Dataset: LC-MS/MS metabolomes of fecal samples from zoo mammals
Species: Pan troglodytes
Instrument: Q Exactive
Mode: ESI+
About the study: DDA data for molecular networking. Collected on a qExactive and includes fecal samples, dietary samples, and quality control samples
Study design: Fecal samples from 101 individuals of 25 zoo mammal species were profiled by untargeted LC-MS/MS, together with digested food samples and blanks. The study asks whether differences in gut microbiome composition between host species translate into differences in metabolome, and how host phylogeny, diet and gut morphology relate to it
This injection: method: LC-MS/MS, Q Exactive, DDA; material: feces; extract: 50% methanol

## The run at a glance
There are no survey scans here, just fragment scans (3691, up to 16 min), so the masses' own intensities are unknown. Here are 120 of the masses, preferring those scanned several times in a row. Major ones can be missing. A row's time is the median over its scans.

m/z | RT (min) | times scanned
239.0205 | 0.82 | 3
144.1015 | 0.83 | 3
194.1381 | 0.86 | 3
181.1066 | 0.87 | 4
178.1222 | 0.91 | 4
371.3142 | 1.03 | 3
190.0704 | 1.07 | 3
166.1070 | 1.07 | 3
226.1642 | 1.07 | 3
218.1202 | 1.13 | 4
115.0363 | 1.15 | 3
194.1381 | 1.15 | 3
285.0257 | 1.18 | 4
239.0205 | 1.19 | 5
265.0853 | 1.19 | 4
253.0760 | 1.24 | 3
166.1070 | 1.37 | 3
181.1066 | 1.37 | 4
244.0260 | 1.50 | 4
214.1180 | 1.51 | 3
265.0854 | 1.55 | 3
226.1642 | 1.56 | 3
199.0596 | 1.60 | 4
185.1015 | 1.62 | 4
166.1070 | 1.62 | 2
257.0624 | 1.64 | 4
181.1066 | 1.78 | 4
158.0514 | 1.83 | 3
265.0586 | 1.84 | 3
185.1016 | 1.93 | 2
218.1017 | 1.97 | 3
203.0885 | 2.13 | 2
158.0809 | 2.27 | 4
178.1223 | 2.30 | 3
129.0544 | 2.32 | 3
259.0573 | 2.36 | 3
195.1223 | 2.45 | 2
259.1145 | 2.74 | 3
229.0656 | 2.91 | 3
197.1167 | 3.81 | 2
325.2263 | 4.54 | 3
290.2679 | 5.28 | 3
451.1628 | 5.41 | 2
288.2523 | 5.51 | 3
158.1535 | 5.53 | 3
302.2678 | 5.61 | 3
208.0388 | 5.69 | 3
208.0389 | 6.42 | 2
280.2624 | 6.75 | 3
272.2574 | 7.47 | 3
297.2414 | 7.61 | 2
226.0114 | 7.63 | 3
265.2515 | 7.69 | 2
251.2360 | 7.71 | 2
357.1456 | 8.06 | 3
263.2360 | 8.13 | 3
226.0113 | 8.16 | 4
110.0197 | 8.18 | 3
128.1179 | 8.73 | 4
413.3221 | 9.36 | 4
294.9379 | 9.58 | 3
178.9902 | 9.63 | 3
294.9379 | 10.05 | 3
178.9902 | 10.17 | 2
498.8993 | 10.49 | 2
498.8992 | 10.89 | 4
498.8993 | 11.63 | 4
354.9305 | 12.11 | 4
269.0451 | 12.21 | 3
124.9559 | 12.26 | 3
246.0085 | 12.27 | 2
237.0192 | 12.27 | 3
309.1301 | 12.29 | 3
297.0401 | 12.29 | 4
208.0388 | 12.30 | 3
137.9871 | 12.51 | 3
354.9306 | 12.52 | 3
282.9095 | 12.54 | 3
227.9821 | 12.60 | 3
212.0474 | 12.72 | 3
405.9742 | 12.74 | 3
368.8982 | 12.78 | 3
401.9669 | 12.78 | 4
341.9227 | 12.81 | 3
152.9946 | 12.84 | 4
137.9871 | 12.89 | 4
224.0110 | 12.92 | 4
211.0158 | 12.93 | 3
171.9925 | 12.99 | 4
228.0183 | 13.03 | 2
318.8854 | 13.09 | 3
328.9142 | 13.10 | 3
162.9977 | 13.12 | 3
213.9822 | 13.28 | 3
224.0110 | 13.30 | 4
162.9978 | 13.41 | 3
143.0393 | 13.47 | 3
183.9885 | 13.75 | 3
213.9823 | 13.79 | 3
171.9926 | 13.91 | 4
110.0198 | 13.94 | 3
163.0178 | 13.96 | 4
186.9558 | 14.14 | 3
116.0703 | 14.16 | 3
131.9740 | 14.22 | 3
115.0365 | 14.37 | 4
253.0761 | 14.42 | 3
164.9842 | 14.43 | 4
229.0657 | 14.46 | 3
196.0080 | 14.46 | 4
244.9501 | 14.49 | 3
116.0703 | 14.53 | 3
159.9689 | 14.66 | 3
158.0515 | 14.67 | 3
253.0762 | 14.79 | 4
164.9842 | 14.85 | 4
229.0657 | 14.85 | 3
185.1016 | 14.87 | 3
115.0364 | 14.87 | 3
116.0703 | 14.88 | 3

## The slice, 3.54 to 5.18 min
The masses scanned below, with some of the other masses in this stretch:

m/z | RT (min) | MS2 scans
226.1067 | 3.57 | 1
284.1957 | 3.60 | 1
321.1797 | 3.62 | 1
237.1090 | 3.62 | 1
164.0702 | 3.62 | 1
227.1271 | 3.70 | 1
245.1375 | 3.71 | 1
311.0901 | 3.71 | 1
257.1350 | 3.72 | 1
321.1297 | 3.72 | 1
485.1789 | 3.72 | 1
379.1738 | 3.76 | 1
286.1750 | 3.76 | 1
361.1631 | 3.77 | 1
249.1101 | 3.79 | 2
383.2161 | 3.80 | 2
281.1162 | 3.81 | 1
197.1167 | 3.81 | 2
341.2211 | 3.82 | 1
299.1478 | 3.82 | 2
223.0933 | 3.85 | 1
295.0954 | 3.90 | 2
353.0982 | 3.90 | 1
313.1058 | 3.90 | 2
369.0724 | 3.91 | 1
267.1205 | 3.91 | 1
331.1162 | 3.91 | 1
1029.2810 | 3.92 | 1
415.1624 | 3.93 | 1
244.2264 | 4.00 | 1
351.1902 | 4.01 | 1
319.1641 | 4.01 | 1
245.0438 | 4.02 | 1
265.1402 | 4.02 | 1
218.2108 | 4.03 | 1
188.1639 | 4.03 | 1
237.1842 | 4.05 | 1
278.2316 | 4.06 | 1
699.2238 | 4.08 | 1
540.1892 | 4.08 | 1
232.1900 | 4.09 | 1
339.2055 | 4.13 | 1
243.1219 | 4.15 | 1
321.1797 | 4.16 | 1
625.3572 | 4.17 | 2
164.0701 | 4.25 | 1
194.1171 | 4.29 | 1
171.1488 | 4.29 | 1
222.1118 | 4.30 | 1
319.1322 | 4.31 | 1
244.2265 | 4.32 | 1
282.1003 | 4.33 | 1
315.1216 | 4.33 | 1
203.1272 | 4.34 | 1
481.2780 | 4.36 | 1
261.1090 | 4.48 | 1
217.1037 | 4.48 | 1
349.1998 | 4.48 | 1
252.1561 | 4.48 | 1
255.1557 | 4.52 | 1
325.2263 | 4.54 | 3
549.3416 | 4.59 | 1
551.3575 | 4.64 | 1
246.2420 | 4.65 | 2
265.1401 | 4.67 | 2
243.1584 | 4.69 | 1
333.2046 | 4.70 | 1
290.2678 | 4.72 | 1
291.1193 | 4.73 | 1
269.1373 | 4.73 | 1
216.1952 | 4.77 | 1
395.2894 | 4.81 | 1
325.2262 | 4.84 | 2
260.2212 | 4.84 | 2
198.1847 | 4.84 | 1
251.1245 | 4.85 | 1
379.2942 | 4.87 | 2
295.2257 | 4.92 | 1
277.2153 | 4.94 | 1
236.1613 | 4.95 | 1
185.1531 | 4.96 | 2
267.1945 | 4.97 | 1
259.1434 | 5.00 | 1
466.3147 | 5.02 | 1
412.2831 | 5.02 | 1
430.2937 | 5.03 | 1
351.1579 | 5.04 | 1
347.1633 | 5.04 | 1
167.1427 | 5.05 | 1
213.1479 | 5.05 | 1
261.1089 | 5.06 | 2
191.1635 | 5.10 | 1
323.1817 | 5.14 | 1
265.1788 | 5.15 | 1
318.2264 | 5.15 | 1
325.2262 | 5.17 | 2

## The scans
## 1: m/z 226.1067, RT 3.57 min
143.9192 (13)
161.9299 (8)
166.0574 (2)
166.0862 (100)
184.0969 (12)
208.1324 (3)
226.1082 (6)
Likely formula C11H15NO4 ([M+H]+, ion C11H16NO4+).
Assigned peaks:
- 166.0862 C9H12NO2+
- 184.0969 C9H14NO3+
- 226.1082 precursor

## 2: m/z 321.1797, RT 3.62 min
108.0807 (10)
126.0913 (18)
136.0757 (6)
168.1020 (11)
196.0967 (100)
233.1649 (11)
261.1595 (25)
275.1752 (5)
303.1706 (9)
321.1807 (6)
Tentative composition C17H25N2O4+.
Assigned peaks:
- 108.0807 C7H10N+
- 126.0913 C7H12NO+
- 136.0757 C8H10NO+
- 168.1020 C9H14NO2+
- 196.0967 C10H14NO3+
- 233.1649 C14H21N2O+
- 261.1595 C15H21N2O2+
- 275.1752 C16H23N2O2+
- 303.1706 C17H23N2O3+
- 321.1807 precursor

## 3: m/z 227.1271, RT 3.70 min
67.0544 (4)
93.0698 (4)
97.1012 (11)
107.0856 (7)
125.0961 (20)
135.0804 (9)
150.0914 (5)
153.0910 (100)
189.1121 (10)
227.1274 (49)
The ion is C12H19O4+.
Assigned peaks:
- 67.0544 C5H7+
- 93.0698 C7H9+
- 97.1012 C7H13+
- 107.0856 C8H11+
- 125.0961 C8H13O+
- 135.0804 C9H11O+
- 153.0910 C9H13O2+
- 189.1121 C9H17O4+
- 227.1274 precursor

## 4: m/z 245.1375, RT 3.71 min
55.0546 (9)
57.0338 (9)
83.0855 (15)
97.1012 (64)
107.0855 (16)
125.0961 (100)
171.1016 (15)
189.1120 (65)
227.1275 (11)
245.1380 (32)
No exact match. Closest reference: Diethyl 2-methyl-3-oxosuccinate, CCOC(=O)C(=O)C(C)C(=O)OCC ([M+H]+ 203.0914), shifted by +42.0470 (+C3H6). Likely C12H20O5, observed as [M+H]+. The formula is firmer than the structure.
Assigned peaks:
- 55.0546 C4H7+
- 57.0338 C3H5O+
- 83.0855 C6H11+
- 97.1012 C7H13+
- 107.0855 C8H11+
- 125.0961 C8H13O+
- 171.1016 C9H15O3+
- 189.1120 C9H17O4+
- 245.1380 precursor

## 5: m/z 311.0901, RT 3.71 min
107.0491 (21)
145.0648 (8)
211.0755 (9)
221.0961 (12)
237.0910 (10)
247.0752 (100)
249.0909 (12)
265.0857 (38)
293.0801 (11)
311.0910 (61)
Likely formula C18H14O5 ([M+H]+, ion C18H15O5+).
Assigned peaks:
- 107.0491 C7H7O+
- 145.0648 C10H9O+
- 211.0755 C14H11O2+
- 221.0961 C16H13O+
- 237.0910 C16H13O2+
- 247.0752 C17H11O2+
- 249.0909 C17H13O2+
- 265.0857 C17H13O3+
- 293.0801 C18H13O4+
- 311.0910 precursor

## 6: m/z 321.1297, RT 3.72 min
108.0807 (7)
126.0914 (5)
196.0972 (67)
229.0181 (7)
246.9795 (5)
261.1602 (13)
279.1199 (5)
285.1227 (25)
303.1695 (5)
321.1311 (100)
Tentative composition C15H22NaO6+. This scan alone may not settle the call. Some main peaks are unassigned, so the spectrum may be mixed.

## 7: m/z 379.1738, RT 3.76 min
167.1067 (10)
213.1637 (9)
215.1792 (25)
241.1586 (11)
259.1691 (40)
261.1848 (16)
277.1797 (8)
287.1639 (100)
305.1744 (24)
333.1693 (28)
Likely formula C20H26O7 ([M+H]+, ion C20H27O7+).
Candidates for C20H26O7 [M+H]+, with the chance of each:
- gibberellin A17, C=C1CC23CC1(O)CCC2C1(C(=O)O)CCCC(C)(C(=O)O)C1C3C(=O)O: 0.08
- Viburspiran, CCCCCC1C2C(=O)OC(=O)C23CCC12C(=O)OC(=O)C2CC(C)C3O: 0.08
- not listed: 0.84
Assigned peaks:
- 167.1067 C10H15O2+
- 213.1637 C16H21+
- 215.1792 C16H23+
- 241.1586 C17H21O+
- 259.1691 C17H23O2+
- 261.1848 C17H25O2+
- 277.1797 C17H25O3+
- 287.1639 C18H23O3+
- 305.1744 C18H25O4+
- 333.1693 C19H25O5+

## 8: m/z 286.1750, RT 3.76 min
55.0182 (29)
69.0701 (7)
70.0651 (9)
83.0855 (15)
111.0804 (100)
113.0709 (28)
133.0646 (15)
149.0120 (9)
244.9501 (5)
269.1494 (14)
Likely formula C13H23N3O4 ([M+H]+, ion C13H24N3O4+). Class: Carboxylic acids and derivatives.
Candidates for C13H23N3O4 [M+H]+, with the chance of each:
- CCCCC=CC(=O)NC(CCCNC(N)=O)C(=O)O (in silico): 0.18
- not listed: 0.82
Assigned peaks:
- 55.0182 C3H3O+
- 69.0701 C5H9+
- 70.0651 C4H8N+
- 83.0855 C6H11+
- 111.0804 C7H11O+
- 113.0709 C5H9N2O+
- 133.0646 C9H9O+
- 269.1494 C13H21N2O4+

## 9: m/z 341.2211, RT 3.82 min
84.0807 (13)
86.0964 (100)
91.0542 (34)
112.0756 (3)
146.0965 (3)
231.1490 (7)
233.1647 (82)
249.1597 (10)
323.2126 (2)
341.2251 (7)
Likely formula C21H28N2O2 ([M+H]+, ion C21H29N2O2+).
Assigned peaks:
- 84.0807 C5H10N+
- 86.0964 C5H12N+
- 91.0542 C7H7+
- 231.1490 C14H19N2O+
- 233.1647 C14H21N2O+
- 249.1597 C14H21N2O2+
- 341.2251 precursor

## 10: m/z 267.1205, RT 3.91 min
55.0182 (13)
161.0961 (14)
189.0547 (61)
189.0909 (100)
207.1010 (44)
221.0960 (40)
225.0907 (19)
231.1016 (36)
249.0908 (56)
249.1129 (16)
Likely formula C14H18O5 ([M+H]+, ion C14H19O5+).
Candidates for C14H18O5 [M+H]+, with the chance of each:
- CC(C)(O)C1Cc2c(ccc(CCC(=O)O)c2O)O1: 0.17
- CC(C)(O)C1Cc2ccc(CCC(=O)O)c(O)c2O1: 0.06
- CC(C)(O)C1Cc2cc(CCC(=O)O)c(O)cc2O1 (in silico): 0.04
- CC1(C)Oc2cc(O)c(CCC(=O)O)cc2CC1O: 0.04
- not listed: 0.69
Assigned peaks:
- 55.0182 C3H3O+
- 161.0961 C11H13O+
- 189.0547 C11H9O3+
- 189.0909 C12H13O2+
- 207.1010 C12H15O3+
- 231.1016 C14H15O3+
- 249.1129 C14H17O4+

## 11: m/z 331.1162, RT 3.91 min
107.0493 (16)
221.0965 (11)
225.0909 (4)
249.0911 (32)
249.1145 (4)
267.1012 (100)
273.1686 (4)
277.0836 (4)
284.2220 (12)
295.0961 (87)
Likely formula C18H18O6 ([M+H]+, ion C18H19O6+).
Candidates for C18H18O6 [M+H]+, with the chance of each:
- O=C(O)C(Cc1cccc(O)c1)C(Cc1cccc(O)c1)C(=O)O (in silico): 0.06
- 2,2-bis[(2-hydroxyphenyl)methyl]butanedioic acid, O=C(O)CC(Cc1ccccc1O)(Cc1ccccc1O)C(=O)O: 0.05
- 2,2-bis(2-hydroxyphenyl)hexanedioic acid, O=C(O)CCCC(C(=O)O)(c1ccccc1O)c1ccccc1O: 0.03
- not listed: 0.86
Assigned peaks:
- 107.0493 C7H7O+
- 221.0965 C16H13O+
- 225.0909 C15H13O2+
- 249.0911 C17H13O2+
- 267.1012 C17H15O3+
- 295.0961 C18H15O4+

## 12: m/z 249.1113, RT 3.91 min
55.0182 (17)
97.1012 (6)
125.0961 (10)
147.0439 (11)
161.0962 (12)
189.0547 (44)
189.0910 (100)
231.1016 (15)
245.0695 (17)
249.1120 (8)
The ion is C14H17O4+.
Assigned peaks:
- 55.0182 C3H3O+
- 97.1012 C7H13+
- 125.0961 C8H13O+
- 147.0439 C9H7O2+
- 161.0962 C11H13O+
- 189.0547 C11H9O3+
- 189.0910 C12H13O2+
- 231.1016 C14H15O3+
- 249.1120 precursor

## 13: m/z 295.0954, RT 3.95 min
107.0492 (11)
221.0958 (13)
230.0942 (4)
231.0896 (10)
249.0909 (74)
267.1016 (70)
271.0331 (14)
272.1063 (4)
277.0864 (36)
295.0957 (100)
Elutes with scan 11, and the two masses fit one molecule, C18H18O6, as [M+H]+ there and [M+H-2H2O]+ here. So this ion is probably C18H15O4+.
Candidates for C18H16O5 [M+H-H2O]+, with the chance of each:
- 2-hydroxy-3,4-bis[(4-hydroxyphenyl)methyl]-2H-furan-5-one, O=C1OC(O)C(Cc2ccc(O)cc2)=C1Cc1ccc(O)cc1: 0.13
- not listed: 0.87
Assigned peaks:
- 107.0492 C7H7O+
- 221.0958 C16H13O+
- 249.0909 C17H13O2+
- 267.1016 C17H15O3+
- 277.0864 C18H13O3+
- 295.0957 precursor

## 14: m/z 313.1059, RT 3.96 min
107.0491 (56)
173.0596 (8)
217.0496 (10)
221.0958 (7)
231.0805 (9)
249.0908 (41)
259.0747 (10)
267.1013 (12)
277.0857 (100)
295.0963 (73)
Comes out with scan 11, and the two masses fit one molecule, C18H18O6, as [M+H]+ there and [M+H-H2O]+ here. The ion is then C18H17O5+.
Assigned peaks:
- 107.0491 C7H7O+
- 173.0596 C11H9O2+
- 217.0496 C12H9O4+
- 221.0958 C16H13O+
- 231.0805 C17H11O+
- 249.0908 C17H13O2+
- 259.0747 C18H11O2+
- 267.1013 C17H15O3+
- 277.0857 C18H13O3+
- 295.0963 C18H15O4+

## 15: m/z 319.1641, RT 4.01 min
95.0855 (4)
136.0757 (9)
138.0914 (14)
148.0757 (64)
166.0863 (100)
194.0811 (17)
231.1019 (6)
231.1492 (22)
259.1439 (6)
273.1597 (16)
Likely formula C17H22N2O4 ([M+H]+, ion C17H23N2O4+).
Assigned peaks:
- 95.0855 C7H11+
- 136.0757 C8H10NO+
- 138.0914 C8H12NO+
- 148.0757 C9H10NO+
- 166.0863 C9H12NO2+
- 194.0811 C10H12NO3+
- 231.1019 C14H15O3+
- 231.1492 C14H19N2O+
- 259.1439 C15H19N2O2+
- 273.1597 C16H21N2O2+

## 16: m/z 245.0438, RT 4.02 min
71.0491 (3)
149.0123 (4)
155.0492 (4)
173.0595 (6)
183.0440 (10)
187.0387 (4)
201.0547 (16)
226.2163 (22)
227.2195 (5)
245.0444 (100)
The ion is C13H9O5+. Class: Coumarins and derivatives.
Assigned peaks:
- 155.0492 C11H7O+
- 173.0595 C11H9O2+
- 183.0440 C12H7O2+
- 187.0387 C11H7O3+
- 201.0547 C12H9O3+
- 245.0444 precursor

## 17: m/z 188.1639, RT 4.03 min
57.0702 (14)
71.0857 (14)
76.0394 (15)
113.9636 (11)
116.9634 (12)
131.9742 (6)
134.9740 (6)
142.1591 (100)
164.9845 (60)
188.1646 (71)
Likely formula C10H21NO2 ([M+H]+, ion C10H22NO2+). Class: Carboxylic acids and derivatives.
Candidates for C10H21NO2 [M+H]+, with the chance of each:
- 2-(octylamino)acetic acid, CCCCCCCCNCC(=O)O: 0.24
- not listed: 0.76
Assigned peaks:
- 57.0702 C4H9+
- 71.0857 C5H11+
- 76.0394 C2H6NO2+
- 142.1591 C9H20N+
- 188.1646 precursor

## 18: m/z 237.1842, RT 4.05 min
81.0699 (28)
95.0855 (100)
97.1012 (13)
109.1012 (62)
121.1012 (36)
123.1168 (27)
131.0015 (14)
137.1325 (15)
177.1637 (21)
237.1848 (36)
Likely formula C15H24O2 ([M+H]+, ion C15H25O2+).
Assigned peaks:
- 81.0699 C6H9+
- 95.0855 C7H11+
- 97.1012 C7H13+
- 109.1012 C8H13+
- 121.1012 C9H13+
- 123.1168 C9H15+
- 137.1325 C10H17+
- 177.1637 C13H21+
- 237.1848 precursor

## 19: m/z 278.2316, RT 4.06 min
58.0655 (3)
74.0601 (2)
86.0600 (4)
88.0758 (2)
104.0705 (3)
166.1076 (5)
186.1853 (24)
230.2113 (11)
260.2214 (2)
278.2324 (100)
The ion is C14H32NO4+. Class: Organonitrogen compounds.
Assigned peaks:
- 58.0655 C3H8N+
- 74.0601 C3H8NO+
- 86.0600 C4H8NO+
- 88.0758 C4H10NO+
- 104.0705 C4H10NO2+
- 166.1076 C6H16NO4+
- 186.1853 C11H24NO+
- 230.2113 C13H28NO2+
- 260.2214 C14H30NO3+
- 278.2324 precursor

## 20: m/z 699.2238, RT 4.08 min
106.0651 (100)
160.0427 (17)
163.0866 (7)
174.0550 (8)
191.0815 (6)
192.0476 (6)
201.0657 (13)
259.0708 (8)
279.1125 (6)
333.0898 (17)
The ion is C32H39N6O8S2+. Class: Peptidomimetics.
Assigned peaks:
- 106.0651 C7H8N+
- 160.0427 C6H10NO2S+
- 163.0866 C9H11N2O+
- 174.0550 C10H8NO2+
- 191.0815 C10H11N2O2+
- 192.0476 C10H10NOS+

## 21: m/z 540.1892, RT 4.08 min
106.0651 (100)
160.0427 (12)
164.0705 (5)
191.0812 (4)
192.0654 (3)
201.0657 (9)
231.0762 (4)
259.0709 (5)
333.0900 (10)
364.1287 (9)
Likely formula C26H29N5O6S ([M+H]+, ion C26H30N5O6S+). Class: Peptidomimetics.
Assigned peaks:
- 106.0651 C7H8N+
- 160.0427 C6H10NO2S+
- 164.0705 C9H10NO2+
- 191.0812 C10H11N2O2+

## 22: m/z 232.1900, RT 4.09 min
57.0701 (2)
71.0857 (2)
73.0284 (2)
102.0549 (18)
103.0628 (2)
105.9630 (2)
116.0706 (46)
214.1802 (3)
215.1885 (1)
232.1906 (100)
Likely formula C12H25NO3 ([M+H]+, ion C12H26NO3+).
Assigned peaks:
- 73.0284 C3H5O2+
- 102.0549 C4H8NO2+
- 116.0706 C5H10NO2+
- 214.1802 C12H24NO2+
- 232.1906 precursor

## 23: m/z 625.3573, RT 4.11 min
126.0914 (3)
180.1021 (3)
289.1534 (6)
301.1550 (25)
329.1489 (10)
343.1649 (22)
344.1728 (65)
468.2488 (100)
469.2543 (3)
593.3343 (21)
Likely formula C34H48N4O7 ([M+H]+, ion C34H49N4O7+). Class: Tetrapyrroles and derivatives.
Assigned peaks:
- 301.1550 C17H21N2O3+
- 329.1489 C18H21N2O4+
- 343.1649 C19H23N2O4+
- 344.1728 C19H24N2O4+•
- 468.2488 C26H34N3O5+
- 593.3343 C33H45N4O6+

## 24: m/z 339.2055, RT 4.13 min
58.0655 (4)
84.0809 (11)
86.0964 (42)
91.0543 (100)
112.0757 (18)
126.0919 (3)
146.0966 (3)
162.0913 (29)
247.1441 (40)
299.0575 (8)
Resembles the [M]+ spectrum of Denatonium (CC[N+](CC)(CC(=O)Nc1c(C)cccc1C)Cc1ccccc1, m/z 325.2274); the precursor differs by +O -H2. Ion formula C21H27N2O2+. Most simply CH2 oxidized to a carbonyl, position undetermined. The formula is firmer than the structure.
Assigned peaks:
- 58.0655 C3H8N+
- 84.0809 C5H10N+
- 86.0964 C5H12N+
- 91.0543 C7H7+
- 112.0757 C6H10NO+
- 162.0913 C10H12NO+
- 247.1441 C14H19N2O2+

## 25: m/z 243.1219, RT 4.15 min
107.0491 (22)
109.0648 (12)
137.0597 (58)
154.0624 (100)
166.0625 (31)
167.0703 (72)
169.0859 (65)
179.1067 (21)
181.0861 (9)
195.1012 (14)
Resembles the [M+H]+ spectrum of Guaifenesin (COc1ccccc1OCC(O)CO, m/z 199.0965); the precursor differs by +C2H4O. Ion C12H19O5+, neutral C12H18O5. The scaffold is a hypothesis.
Assigned peaks:
- 107.0491 C7H7O+
- 109.0648 C7H9O+
- 137.0597 C8H9O2+
- 154.0624 C8H10O3+•
- 166.0625 C9H10O3+•
- 167.0703 C9H11O3+
- 169.0859 C9H13O3+
- 179.1067 C11H15O2+
- 181.0861 C10H13O3+
- 195.1012 C11H15O3+

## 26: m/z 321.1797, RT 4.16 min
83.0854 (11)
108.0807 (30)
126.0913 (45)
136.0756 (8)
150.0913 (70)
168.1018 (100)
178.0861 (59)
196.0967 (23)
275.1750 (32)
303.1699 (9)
Likely formula C17H24N2O4 ([M+H]+, ion C17H25N2O4+).
Assigned peaks:
- 83.0854 C6H11+
- 108.0807 C7H10N+
- 126.0913 C7H12NO+
- 136.0756 C8H10NO+
- 150.0913 C9H12NO+
- 168.1018 C9H14NO2+
- 178.0861 C10H12NO2+
- 196.0967 C10H14NO3+
- 275.1750 C16H23N2O2+
- 303.1699 C17H23N2O3+

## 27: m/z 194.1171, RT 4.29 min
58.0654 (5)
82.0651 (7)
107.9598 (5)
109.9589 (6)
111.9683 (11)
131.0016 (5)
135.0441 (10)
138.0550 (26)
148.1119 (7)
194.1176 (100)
Likely formula C11H15NO2 ([M+H]+, ion C11H16NO2+).
Candidates, with the chance of each:
- Isobutamben, CC(C)COC(=O)c1ccc(N)cc1 as [M+H]+: 0.07
- Butyl 4-aminobenzoate, CCCCOC(=O)c1ccc(N)cc1 as [M+H]+: 0.04
- 2-methylpropyl 1-methylpyridin-1-ium-4-carboxylate, CC(C)COC(=O)c1cc[n+](C)cc1 as [M]+: 0.03
- not listed: 0.86
Assigned peaks:
- 58.0654 C3H8N+
- 82.0651 C5H8N+
- 135.0441 C8H7O2+
- 138.0550 C7H8NO2+
- 148.1119 C10H14N+
- 194.1176 precursor

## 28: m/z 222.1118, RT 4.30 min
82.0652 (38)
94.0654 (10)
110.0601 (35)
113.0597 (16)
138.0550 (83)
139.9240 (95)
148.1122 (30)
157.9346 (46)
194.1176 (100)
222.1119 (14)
The ion is C12H16NO3+.
Assigned peaks:
- 82.0652 C5H8N+
- 94.0654 C6H8N+
- 110.0601 C6H8NO+
- 113.0597 C6H9O2+
- 138.0550 C7H8NO2+
- 148.1122 C10H14N+
- 194.1176 C11H16NO2+
- 222.1119 precursor

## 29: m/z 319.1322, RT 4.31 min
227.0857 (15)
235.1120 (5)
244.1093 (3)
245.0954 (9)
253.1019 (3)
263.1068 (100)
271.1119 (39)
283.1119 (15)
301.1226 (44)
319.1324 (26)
The ion is C21H19O3+.
Assigned peaks:
- 227.0857 C18H11+
- 235.1120 C17H15O+
- 245.0954 C18H13O+
- 263.1068 C18H15O2+
- 271.1119 C20H15O+
- 283.1119 C21H15O+
- 301.1226 C21H17O2+
- 319.1324 precursor

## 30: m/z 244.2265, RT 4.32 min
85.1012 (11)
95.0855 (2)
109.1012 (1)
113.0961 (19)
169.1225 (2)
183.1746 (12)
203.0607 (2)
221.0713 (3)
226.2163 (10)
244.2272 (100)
Likely formula C14H29NO2 ([M+H]+, ion C14H30NO2+).
Candidates for C14H29NO2 [M+H]+, with the chance of each:
- CCCCCCC(=O)CCCCCNCCO (in silico): 0.12
- not listed: 0.88
Assigned peaks:
- 85.1012 C6H13+
- 95.0855 C7H11+
- 109.1012 C8H13+
- 113.0961 C7H13O+
- 183.1746 C12H23O+
- 226.2163 C14H28NO+
- 244.2272 precursor

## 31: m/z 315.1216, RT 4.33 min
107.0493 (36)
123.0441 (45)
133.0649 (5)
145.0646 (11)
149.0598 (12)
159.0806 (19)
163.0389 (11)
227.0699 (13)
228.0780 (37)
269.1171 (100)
Likely formula C18H18O5 ([M+H]+, ion C18H19O5+).
Assigned peaks:
- 107.0493 C7H7O+
- 123.0441 C7H7O2+
- 133.0649 C9H9O+
- 145.0646 C10H9O+
- 149.0598 C9H9O2+
- 159.0806 C11H11O+
- 163.0389 C9H7O3+
- 227.0699 C14H11O3+
- 228.0780 C14H12O3+•
- 269.1171 C17H17O3+

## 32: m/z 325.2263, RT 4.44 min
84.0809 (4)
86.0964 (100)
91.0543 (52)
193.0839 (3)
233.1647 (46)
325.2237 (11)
The ion is C21H29N2O+.
Assigned peaks:
- 86.0964 C5H12N+
- 91.0543 C7H7+
- 233.1647 C14H21N2O+
- 325.2237 precursor

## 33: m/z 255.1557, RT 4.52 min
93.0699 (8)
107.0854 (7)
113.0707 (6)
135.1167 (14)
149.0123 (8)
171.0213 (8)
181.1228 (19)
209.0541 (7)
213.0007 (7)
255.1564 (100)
Likely formula C12H24O4 ([M+Na]+, ion C12H24NaO4+). This ion alone may not settle the call.
Assigned peaks:
- 93.0699 C7H9+
- 107.0854 C8H11+
- 135.1167 C10H15+
- 181.1228 C11H17O2+
- 255.1564 precursor

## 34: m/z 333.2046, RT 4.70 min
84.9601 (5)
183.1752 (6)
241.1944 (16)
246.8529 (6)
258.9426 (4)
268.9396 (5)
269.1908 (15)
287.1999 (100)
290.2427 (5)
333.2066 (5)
The ion is C20H29O4+.
Assigned peaks:
- 183.1752 C12H23O+
- 241.1944 C18H25+
- 269.1908 C19H25O+
- 287.1999 C19H27O2+
- 333.2066 precursor

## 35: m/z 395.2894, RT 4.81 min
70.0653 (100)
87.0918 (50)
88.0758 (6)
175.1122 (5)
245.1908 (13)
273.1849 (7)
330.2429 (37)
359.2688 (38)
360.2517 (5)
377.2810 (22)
Likely formula C22H38N2O4 ([M+H]+, ion C22H39N2O4+).
Assigned peaks:
- 70.0653 C4H8N+
- 87.0918 C4H11N2+
- 88.0758 C4H10NO+
- 175.1122 C12H15O+
- 245.1908 C17H25O+
- 330.2429 C21H32NO2+
- 359.2688 C22H35N2O2+
- 377.2810 C22H37N2O3+

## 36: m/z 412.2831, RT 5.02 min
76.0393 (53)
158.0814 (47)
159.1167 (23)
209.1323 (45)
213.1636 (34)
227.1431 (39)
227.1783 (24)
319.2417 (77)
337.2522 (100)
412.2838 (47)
The ion is C26H38NO3+. Class: Steroids and steroid derivatives. May be an in-source fragment.
Assigned peaks:
- 76.0393 C2H6NO2+
- 158.0814 C7H12NO3+
- 159.1167 C12H15+
- 209.1323 C16H17+
- 213.1636 C16H21+
- 227.1431 C16H19O+
- 319.2417 C24H31+
- 337.2522 C24H33O+
- 412.2838 precursor

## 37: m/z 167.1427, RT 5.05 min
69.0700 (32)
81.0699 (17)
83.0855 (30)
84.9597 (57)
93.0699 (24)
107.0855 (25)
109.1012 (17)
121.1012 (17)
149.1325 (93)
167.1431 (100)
The ion is C11H19O+.
Assigned peaks:
- 69.0700 C5H9+
- 81.0699 C6H9+
- 83.0855 C6H11+
- 93.0699 C7H9+
- 107.0855 C8H11+
- 109.1012 C8H13+
- 121.1012 C9H13+
- 149.1325 C11H17+
- 167.1431 precursor

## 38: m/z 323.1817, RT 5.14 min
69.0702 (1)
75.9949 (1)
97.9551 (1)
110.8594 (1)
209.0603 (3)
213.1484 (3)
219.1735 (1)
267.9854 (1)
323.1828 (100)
Likely formula C16H28O5 ([M+Na]+, ion C16H28NaO5+). This ion alone may not settle the call.
Assigned peaks:
- 69.0702 C5H9+
- 213.1484 C12H21O3+
- 219.1735 C15H23O+
- 323.1828 precursor

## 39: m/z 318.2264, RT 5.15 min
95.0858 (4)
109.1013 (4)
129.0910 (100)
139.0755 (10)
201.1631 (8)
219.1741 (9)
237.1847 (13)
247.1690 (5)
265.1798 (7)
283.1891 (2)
Elutes with scan 38, and together they fit one molecule, C16H28O5, as [M+Na]+ there and [M+NH4]+ here. That would make the ion C16H32NO5+.
Assigned peaks:
- 109.1013 C8H13+
- 129.0910 C7H13O2+
- 139.0755 C8H11O2+
- 201.1631 C15H21+
- 219.1741 C15H23O+
- 237.1847 C15H25O2+
- 247.1690 C16H23O2+
- 265.1798 C16H25O3+

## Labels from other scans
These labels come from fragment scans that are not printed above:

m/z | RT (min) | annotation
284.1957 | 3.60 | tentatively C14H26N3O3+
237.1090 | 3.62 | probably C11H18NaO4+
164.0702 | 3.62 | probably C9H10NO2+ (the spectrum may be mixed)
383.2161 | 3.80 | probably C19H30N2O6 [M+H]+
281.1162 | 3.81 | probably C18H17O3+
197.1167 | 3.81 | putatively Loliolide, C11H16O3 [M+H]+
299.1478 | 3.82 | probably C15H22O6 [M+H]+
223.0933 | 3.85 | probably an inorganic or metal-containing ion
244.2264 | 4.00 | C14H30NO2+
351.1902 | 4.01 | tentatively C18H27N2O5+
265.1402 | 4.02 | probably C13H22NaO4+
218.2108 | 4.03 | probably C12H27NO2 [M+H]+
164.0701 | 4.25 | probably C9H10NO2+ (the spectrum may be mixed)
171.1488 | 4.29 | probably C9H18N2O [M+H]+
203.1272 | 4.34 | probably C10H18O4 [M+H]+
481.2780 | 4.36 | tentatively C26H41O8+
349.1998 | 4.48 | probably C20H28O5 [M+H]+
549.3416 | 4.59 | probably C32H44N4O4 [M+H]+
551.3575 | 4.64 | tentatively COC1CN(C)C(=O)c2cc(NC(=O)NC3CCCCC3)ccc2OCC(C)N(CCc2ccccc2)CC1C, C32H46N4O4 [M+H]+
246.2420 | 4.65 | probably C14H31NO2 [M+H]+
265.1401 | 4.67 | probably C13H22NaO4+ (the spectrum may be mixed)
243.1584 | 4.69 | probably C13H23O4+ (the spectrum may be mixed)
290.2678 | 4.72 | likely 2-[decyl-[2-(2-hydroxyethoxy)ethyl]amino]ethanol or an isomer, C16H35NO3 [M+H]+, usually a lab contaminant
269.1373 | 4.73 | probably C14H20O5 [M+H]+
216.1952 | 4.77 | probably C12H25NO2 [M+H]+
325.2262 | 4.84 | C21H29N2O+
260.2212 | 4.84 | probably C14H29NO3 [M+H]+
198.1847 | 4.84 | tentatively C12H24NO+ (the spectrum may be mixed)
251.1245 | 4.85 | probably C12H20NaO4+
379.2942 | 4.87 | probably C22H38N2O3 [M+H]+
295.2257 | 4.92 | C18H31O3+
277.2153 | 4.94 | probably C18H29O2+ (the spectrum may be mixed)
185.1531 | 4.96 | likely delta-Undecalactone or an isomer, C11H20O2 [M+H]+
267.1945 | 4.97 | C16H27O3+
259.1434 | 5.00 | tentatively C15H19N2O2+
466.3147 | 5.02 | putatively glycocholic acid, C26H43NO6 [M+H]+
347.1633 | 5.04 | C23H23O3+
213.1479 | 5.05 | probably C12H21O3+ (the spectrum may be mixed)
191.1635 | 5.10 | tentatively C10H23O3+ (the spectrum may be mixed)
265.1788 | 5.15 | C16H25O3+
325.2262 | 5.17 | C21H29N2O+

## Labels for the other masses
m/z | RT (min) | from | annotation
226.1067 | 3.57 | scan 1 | probably C11H15NO4 [M+H]+
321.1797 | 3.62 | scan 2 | tentatively C17H25N2O4+
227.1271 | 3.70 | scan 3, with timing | probably [M+H-H2O]+ of the molecule that gives 245.1375 (C12H20O5)
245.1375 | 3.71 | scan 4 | probably C12H20O5 [M+H]+
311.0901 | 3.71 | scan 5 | probably C18H14O5 [M+H]+
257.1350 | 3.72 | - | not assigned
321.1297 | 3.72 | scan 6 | tentatively C15H22NaO6+ (the spectrum may be mixed)
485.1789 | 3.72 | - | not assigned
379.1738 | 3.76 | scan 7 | probably C20H26O7 [M+H]+
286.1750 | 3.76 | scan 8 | probably C13H23N3O4 [M+H]+
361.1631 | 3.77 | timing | probably [M+H-H2O]+ of the molecule that gives 379.1738 (C20H26O7)
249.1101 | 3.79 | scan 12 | C14H17O4+
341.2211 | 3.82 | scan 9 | probably C21H28N2O2 [M+H]+
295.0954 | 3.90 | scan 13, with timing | probably [M+H-2H2O]+ of the molecule that gives 331.1162 (C18H18O6)
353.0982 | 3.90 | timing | probably [M+Na]+ of the molecule that gives 331.1162 (C18H18O6)
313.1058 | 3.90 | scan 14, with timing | probably [M+H-H2O]+ of the molecule that gives 331.1162 (C18H18O6)
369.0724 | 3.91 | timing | probably [M+K]+ of the molecule that gives 331.1162 (C18H18O6)
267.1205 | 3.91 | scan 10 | probably C14H18O5 [M+H]+
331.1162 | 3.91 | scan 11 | probably C18H18O6 [M+H]+
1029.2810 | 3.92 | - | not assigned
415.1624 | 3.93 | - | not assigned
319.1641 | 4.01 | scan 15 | probably C17H22N2O4 [M+H]+
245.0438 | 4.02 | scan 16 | C13H9O5+
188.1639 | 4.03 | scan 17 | probably C10H21NO2 [M+H]+
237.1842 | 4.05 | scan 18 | probably C15H24O2 [M+H]+
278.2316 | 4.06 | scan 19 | C14H32NO4+
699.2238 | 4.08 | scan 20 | C32H39N6O8S2+
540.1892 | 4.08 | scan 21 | probably C26H29N5O6S [M+H]+
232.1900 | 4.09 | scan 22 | probably C12H25NO3 [M+H]+
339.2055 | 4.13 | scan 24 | C21H27N2O2+
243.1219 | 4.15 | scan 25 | probably C12H18O5 [M+H]+
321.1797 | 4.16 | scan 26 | probably C17H24N2O4 [M+H]+
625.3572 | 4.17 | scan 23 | probably C34H48N4O7 [M+H]+
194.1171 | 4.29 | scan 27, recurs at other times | probably C11H15NO2 [M+H]+ (perhaps background, or a peak's tail)
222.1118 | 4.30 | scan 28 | C12H16NO3+
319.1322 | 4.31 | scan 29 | C21H19O3+
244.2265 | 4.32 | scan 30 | probably C14H29NO2 [M+H]+
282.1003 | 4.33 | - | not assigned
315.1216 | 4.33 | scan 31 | probably C18H18O5 [M+H]+
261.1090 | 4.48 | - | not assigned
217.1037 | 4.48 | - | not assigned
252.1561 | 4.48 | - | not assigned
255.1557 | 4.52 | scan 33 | probably C12H24O4 [M+Na]+
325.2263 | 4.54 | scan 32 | C21H29N2O+
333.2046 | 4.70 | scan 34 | C20H29O4+
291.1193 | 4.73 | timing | probably [M+Na]+ of the molecule that gives 269.1373 (C14H20O5)
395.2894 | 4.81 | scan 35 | probably C22H38N2O4 [M+H]+
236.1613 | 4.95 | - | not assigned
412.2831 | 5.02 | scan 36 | C26H38NO3+
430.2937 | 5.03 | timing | probably [M+H-2H2O]+ of the molecule that gives 466.3147 (putatively glycocholic acid)
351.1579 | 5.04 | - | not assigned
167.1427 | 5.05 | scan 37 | C11H19O+
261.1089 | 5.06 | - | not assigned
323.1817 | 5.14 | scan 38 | probably C16H28O5 [M+Na]+
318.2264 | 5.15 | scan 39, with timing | probably [M+NH4]+ of the molecule that gives 323.1817 (C16H28O5)

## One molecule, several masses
- At 3.71 min, 2 masses probably come from one molecule, C12H20O5: 245.1375 [M+H]+ and 227.1271 [M+H-H2O]+.
- At 3.76 min, 2 masses probably come from one molecule, C20H26O7: 379.1738 [M+H]+ and 361.1631 [M+H-H2O]+.
- At 3.91 min, 5 masses probably come from one molecule, C18H18O6: 331.1162 [M+H]+, 353.0982 [M+Na]+, 369.0724 [M+K]+, 313.1058 [M+H-H2O]+ and 295.0954 [M+H-2H2O]+.
- At 4.73 min, 2 masses probably come from one molecule, C14H20O5: 269.1373 [M+H]+ and 291.1193 [M+Na]+.
- At 5.02 min, 2 masses probably come from one molecule, putatively glycocholic acid (C26H43NO6): 466.3147 [M+H]+ and 430.2937 [M+H-2H2O]+.
- At 5.14 min, 2 masses probably come from one molecule, C16H28O5: 323.1817 [M+Na]+ and 318.2264 [M+NH4]+.